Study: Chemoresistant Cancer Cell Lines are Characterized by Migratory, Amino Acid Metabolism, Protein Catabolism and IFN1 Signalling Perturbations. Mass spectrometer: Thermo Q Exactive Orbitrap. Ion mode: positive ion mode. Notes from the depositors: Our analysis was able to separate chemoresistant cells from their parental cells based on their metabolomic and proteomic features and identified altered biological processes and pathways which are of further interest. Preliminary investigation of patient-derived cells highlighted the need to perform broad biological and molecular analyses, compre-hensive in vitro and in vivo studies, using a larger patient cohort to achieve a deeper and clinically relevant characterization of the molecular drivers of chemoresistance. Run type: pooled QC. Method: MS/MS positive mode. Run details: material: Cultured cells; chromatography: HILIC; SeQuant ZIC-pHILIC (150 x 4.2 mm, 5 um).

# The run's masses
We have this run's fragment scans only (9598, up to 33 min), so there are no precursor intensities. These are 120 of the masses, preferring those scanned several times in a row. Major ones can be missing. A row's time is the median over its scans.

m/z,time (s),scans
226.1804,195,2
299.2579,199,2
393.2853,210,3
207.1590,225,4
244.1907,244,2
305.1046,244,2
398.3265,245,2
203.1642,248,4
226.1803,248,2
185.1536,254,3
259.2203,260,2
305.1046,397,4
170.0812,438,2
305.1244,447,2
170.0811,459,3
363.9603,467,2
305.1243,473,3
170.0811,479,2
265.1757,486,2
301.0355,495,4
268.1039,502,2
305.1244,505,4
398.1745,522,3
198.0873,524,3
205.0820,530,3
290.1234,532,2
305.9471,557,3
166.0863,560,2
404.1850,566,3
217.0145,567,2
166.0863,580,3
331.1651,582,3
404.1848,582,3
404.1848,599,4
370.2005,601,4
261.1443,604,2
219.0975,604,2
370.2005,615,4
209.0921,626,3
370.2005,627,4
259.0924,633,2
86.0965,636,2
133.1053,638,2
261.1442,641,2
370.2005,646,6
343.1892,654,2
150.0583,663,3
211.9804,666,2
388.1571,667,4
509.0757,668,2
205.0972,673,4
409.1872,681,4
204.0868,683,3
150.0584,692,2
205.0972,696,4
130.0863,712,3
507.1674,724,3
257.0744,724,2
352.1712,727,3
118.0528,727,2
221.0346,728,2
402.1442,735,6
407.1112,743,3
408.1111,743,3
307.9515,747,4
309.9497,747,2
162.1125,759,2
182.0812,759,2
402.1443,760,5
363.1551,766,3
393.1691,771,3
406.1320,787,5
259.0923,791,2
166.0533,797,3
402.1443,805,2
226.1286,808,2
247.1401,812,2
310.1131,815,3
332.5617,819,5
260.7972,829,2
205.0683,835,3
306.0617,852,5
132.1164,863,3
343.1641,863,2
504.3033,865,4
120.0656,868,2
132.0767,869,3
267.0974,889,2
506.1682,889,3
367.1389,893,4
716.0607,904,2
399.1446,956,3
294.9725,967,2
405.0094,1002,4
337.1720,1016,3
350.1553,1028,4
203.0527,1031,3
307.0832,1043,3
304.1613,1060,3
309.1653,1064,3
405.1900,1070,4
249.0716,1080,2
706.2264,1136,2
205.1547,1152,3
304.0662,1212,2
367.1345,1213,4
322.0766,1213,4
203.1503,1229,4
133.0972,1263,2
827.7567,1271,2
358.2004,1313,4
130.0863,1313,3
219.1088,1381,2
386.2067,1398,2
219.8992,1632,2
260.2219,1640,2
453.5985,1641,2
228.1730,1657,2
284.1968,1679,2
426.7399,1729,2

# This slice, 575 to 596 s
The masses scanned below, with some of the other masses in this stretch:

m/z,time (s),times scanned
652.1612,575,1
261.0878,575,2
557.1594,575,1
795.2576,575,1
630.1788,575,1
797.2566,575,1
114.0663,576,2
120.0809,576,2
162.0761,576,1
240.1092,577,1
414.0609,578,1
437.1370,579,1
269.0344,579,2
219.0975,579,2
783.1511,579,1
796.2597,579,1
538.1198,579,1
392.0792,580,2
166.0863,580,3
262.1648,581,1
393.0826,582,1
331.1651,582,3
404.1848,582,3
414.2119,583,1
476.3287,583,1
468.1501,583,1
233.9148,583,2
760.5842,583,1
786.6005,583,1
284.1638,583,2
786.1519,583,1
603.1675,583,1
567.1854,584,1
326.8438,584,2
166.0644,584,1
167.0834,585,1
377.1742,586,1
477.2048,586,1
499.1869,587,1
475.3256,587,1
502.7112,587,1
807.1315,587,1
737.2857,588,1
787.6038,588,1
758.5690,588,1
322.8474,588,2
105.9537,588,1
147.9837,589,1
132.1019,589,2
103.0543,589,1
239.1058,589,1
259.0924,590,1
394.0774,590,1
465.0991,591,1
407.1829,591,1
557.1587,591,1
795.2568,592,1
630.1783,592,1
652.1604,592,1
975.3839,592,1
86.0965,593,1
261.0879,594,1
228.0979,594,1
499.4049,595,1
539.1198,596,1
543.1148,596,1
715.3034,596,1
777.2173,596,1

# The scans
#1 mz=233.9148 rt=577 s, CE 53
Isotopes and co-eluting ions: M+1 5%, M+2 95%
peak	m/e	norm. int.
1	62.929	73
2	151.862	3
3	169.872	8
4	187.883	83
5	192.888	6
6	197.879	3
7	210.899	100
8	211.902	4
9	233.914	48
Likely inorganic or metal-containing ion.

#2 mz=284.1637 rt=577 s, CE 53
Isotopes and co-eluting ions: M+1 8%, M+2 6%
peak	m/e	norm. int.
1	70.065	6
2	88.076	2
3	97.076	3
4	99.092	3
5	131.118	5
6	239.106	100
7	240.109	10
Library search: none. Ranked ion formulas (unconfirmed): C10H26N3O4S+, score 0.85. Top candidate: [M+H]+ of C10H25N3O4S. Assuming C10H26N3O4S+: assigned ions: 239.106 C8H19N2O4S+, 131.118 C6H15N2O+, 70.065 C4H8N+. Neutral losses: C2H7N to 239.106.

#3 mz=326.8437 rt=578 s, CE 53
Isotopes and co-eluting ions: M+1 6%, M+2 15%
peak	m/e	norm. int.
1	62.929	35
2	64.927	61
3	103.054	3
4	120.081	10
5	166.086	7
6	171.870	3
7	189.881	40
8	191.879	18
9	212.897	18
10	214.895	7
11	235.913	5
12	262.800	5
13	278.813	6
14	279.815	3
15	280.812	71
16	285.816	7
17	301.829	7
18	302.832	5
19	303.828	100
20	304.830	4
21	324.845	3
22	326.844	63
Likely inorganic or metal-containing ion.

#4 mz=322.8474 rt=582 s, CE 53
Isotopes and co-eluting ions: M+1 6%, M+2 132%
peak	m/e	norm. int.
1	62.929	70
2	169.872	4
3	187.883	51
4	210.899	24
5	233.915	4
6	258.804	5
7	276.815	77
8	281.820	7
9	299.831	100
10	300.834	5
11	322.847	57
Likely inorganic or metal-containing ion.

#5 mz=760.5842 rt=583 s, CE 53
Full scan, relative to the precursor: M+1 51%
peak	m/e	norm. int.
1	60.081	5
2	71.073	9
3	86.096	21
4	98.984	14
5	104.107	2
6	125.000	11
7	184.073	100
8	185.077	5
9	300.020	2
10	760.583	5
PC 34:1, C42H82NO8P, [M+H]+; phosphatidylcholine by its class-specific fragments.
Peaks: 60.081 C3H10N+ | 86.096 C5H12N+ | 98.984 H4O4P+ | 125.000 C2H6O4P+ | 184.073 C5H15NO4P+ | 760.583 precursor

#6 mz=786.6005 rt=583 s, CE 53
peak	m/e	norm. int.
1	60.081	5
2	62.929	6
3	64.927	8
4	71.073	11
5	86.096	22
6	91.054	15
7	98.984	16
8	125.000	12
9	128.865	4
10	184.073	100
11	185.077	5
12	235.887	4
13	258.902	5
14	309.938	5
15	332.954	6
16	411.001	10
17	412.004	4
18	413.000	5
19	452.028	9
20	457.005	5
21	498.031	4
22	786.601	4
Ion formula C44H85NO8P+; adduct and structure open.
Peaks: 60.081 C3H10N+ | 86.096 C5H12N+ | 91.054 C7H7+ | 98.984 H4O4P+ | 125.000 C2H6O4P+ | 184.073 C5H15NO4P+ | 786.601 precursor

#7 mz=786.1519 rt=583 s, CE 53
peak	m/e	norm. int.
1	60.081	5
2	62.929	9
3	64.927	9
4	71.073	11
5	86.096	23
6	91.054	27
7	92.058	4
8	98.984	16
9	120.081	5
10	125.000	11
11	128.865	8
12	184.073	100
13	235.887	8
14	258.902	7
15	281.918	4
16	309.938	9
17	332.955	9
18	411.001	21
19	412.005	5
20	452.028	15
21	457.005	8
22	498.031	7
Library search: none. Formula: undetermined. Low-mass fragments fit 120.081 C8H10N+, 91.054 C7H7+, 86.096 C5H12N+. The spectrum may be mixed.

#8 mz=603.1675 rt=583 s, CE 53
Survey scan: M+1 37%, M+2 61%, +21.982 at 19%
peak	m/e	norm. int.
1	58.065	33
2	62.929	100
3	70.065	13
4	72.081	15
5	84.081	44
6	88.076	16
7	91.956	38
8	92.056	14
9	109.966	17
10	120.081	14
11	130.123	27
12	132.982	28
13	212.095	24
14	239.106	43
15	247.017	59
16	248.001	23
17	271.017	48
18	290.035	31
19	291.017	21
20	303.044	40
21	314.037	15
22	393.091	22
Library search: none. Formula: undetermined. Low-mass fragments fit 130.123 C7H16NO+, 120.081 C8H10N+, 88.076 C4H10NO+, 84.081 C5H10N+, 72.081 C4H10N+, 70.065 C4H8N+, 58.065 C3H8N+.

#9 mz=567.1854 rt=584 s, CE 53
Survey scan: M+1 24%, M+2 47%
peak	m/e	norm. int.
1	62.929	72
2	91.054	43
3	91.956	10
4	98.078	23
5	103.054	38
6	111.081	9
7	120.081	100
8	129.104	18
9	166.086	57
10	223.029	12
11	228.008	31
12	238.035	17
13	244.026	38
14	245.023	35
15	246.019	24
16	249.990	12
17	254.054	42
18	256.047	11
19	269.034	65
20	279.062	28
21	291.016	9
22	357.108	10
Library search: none. Formula: undetermined. Low-mass fragments fit 120.081 C8H10N+, 103.054 C8H7+, 91.054 C7H7+.

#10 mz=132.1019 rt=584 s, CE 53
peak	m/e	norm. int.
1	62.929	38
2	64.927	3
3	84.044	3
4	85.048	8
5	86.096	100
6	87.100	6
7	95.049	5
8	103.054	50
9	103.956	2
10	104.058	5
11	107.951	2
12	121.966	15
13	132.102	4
Likely formula C6H13NO2 ([M+H]+, ion C6H14NO2+). Some main peaks are unassigned, so the spectrum may be mixed.

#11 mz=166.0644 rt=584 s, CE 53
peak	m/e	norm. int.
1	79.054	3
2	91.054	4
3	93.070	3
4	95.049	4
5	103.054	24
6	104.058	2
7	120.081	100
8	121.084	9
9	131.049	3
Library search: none. Formula: undetermined. Low-mass fragments fit 103.054 C8H7+. The spectrum may be mixed.

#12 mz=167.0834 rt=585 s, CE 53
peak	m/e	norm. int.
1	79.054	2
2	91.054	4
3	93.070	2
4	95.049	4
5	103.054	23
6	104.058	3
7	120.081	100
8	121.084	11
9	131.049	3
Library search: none. Formula: undetermined. Low-mass fragments fit 120.081 C8H10N+, 103.054 C8H7+. The spectrum may be mixed.

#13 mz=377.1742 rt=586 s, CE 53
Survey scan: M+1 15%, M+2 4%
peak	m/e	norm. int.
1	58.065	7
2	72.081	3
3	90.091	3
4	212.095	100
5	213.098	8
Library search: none. Ranked ion formulas (unconfirmed): C16H29N2O6S+, score 0.70. Top candidate: [M+H]+ of C16H28N2O6S. Assuming C16H29N2O6S+: fragment formulas: 212.095 C7H18NO4S+, 58.065 C3H8N+.

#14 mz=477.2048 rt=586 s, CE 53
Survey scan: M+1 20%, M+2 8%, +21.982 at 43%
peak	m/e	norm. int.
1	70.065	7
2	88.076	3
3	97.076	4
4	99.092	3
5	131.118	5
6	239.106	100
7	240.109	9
Ion formula C16H37N4O8S2+; adduct and structure open. Likely class: Diazinanes.
Peaks: 70.065 C4H8N+ | 131.118 C6H15N2O+

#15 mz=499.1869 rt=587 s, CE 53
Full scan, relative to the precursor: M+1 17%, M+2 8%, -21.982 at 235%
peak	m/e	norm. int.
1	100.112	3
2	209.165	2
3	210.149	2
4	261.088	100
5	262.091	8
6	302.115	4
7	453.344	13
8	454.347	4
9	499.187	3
Best ion formula, uncertain: C16H36N4NaO8S2+.

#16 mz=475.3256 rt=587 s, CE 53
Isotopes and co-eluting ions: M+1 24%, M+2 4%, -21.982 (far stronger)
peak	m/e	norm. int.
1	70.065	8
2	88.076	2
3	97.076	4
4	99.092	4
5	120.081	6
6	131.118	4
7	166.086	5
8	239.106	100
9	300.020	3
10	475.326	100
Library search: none. Formula: undetermined. Low-mass fragments fit 120.081 C8H10N+, 70.065 C4H8N+.

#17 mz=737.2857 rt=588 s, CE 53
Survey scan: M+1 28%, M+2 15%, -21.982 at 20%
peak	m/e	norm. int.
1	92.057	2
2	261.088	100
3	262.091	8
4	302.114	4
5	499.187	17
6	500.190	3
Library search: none. Ranked ion formulas (unconfirmed): C26H50N4O18P+, score 0.25.

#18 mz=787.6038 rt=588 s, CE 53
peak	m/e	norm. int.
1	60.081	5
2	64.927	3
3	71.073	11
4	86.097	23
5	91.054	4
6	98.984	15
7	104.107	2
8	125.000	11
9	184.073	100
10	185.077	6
Ion formula C44H85NO8P+; adduct and structure open. What was isolated is the M+1 isotope of that ion.

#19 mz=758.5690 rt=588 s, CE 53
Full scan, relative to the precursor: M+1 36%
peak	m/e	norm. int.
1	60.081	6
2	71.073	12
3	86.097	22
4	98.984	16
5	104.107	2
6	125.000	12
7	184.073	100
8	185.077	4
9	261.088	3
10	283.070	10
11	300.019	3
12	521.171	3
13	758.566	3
Level 3: PC 34:2 | C42H80NO8P | [M+H]+.
Peaks: 60.081 C3H10N+ | 86.097 C5H12N+ | 98.984 H4O4P+ | 125.000 C2H6O4P+ | 184.073 C5H15NO4P+ | 758.566 precursor

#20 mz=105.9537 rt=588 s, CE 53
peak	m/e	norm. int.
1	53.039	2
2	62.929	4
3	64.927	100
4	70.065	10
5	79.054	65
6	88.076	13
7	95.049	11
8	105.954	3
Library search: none. Formula: undetermined.

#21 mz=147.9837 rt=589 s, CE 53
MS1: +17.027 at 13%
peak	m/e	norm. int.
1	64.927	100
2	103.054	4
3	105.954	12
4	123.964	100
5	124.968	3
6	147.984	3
Likely inorganic or metal-containing ion.

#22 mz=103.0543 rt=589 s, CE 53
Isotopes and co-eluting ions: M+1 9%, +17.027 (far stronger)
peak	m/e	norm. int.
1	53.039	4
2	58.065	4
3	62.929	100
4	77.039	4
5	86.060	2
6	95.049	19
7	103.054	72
Best ion formula, uncertain: C8H7+. The call may need more than this one scan. Some main peaks are unassigned, so the spectrum may be mixed.

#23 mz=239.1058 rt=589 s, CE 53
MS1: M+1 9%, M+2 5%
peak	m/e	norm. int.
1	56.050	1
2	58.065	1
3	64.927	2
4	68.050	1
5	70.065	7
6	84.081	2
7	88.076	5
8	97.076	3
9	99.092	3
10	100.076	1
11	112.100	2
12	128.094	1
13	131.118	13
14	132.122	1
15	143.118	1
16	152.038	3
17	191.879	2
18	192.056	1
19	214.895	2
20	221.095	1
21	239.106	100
Formula C8H18N2O4S, ion [M+H]+. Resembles 4-(2-Hydroxyethyl)-1-piperazineethanesulfonic acid (C1CN(CCO)CCN1CCS(=O)(=O)O) but not peak for peak; possibly an isomer.
Peaks: 58.065 C3H8N+ | 70.065 C4H8N+ | 84.081 C5H10N+ | 88.076 C4H10NO+ | 97.076 C5H9N2+ | 99.092 C5H11N2+ | 100.076 C5H10NO+ | 131.118 C6H15N2O+ | 143.118 C7H15N2O+ loss of CH4O3S | 152.038 C4H10NO3S+ loss of C4H9NO | 221.095 C8H17N2O3S+ loss of H2O | 239.106 precursor

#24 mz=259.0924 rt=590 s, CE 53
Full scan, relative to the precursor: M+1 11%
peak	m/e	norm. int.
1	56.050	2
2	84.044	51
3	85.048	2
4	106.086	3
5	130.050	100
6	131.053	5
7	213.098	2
Ion formula C10H15N2O6+; adduct and structure open.
Peaks: 84.044 C4H6NO+ | 130.050 C5H8NO3+

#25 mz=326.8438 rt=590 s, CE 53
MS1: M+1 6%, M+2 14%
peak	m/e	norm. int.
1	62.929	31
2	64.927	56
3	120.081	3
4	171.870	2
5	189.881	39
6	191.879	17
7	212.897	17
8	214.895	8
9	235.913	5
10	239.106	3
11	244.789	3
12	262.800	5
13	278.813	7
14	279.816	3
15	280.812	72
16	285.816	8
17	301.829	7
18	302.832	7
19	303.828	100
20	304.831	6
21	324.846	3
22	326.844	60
Likely inorganic or metal-containing ion.

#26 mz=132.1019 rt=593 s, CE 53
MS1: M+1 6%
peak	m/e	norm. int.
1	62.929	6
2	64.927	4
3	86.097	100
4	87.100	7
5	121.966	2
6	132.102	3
Likely formula C6H13NO2 ([M+H]+, ion C6H14NO2+).
Peaks: 86.097 C5H12N+ loss of CH2O2 | 132.102 precursor
Candidates for C6H13NO2 [M+H]+, with the chance of each: 0.27 Leucine, CC(C)CC(N)C(=O)O | 0.13 Isoleucine, CCC(C)C(N)C(=O)O | 0.60 other

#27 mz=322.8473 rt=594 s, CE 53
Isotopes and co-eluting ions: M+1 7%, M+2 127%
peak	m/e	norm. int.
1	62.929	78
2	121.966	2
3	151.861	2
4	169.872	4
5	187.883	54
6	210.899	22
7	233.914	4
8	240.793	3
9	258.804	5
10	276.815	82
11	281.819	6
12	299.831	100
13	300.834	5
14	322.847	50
Likely inorganic or metal-containing ion.

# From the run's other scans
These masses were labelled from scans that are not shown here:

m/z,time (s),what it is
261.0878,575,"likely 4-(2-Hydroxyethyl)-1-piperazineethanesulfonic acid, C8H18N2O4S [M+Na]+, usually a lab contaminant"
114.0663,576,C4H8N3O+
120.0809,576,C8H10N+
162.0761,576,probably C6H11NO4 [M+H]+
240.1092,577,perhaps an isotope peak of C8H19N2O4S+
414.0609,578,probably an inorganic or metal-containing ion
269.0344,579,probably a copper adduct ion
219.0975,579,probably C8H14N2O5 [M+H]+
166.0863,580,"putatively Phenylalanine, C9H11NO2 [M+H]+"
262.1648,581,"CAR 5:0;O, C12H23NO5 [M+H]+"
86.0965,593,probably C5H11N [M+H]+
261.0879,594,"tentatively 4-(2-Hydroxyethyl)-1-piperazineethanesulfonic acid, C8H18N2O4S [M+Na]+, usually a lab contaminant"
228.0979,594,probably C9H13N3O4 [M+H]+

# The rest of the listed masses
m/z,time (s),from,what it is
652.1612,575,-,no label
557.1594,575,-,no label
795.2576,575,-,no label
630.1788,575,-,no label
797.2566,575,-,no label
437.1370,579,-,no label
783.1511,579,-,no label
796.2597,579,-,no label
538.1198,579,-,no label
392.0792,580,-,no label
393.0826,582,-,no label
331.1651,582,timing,probably [2M+H]+ of the molecule that gives 166.0863 (putatively Phenylalanine)
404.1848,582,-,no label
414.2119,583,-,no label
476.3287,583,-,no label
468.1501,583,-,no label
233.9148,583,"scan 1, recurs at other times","probably an inorganic or metal-containing ion (perhaps background, or a peak's tail)"
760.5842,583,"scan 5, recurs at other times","PC 34:1, C42H82NO8P [M+H]+ (perhaps background, or a peak's tail)"
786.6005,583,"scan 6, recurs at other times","C44H85NO8P+ (perhaps background, or a peak's tail)"
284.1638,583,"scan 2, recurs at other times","no label (perhaps background, or a peak's tail)"
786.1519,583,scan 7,no label
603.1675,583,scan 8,no label
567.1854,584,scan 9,no label
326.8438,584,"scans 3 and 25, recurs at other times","probably an inorganic or metal-containing ion (perhaps background, or a peak's tail)"
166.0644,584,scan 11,no label
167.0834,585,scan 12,no label
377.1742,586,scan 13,no label
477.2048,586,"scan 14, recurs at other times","C16H37N4O8S2+ (perhaps background, or a peak's tail)"
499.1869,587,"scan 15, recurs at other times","tentatively C16H36N4NaO8S2+ (perhaps background, or a peak's tail)"
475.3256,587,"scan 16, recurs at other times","no label (perhaps background, or a peak's tail)"
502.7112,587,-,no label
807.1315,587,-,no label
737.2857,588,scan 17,no label
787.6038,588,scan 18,perhaps an isotope peak of C44H85NO8P+
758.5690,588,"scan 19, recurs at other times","PC 34:2, C42H80NO8P [M+H]+ (perhaps background, or a peak's tail)"
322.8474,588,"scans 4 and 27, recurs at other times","probably an inorganic or metal-containing ion (perhaps background, or a peak's tail)"
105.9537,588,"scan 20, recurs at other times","no label (perhaps background, or a peak's tail)"
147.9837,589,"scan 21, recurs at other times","probably an inorganic or metal-containing ion (perhaps background, or a peak's tail)"
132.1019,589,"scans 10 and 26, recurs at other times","probably C6H13NO2 [M+H]+ (the spectrum may be mixed) (perhaps background, or a peak's tail)"
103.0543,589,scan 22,tentatively C8H7+ (the spectrum may be mixed)
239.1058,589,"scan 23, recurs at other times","tentatively 4-(2-Hydroxyethyl)-1-piperazineethanesulfonic acid or an isomer, C8H18N2O4S [M+H]+, usually a lab contaminant (perhaps background, or a peak's tail)"
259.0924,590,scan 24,C10H15N2O6+
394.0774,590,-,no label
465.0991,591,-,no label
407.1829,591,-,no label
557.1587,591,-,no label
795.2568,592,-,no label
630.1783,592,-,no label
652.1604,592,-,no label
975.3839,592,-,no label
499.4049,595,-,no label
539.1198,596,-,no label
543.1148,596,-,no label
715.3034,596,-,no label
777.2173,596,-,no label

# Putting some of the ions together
- At 580 s, 2 masses probably come from one molecule, putatively Phenylalanine (C9H11NO2): 166.0863 [M+H]+ and 331.1651 [2M+H]+.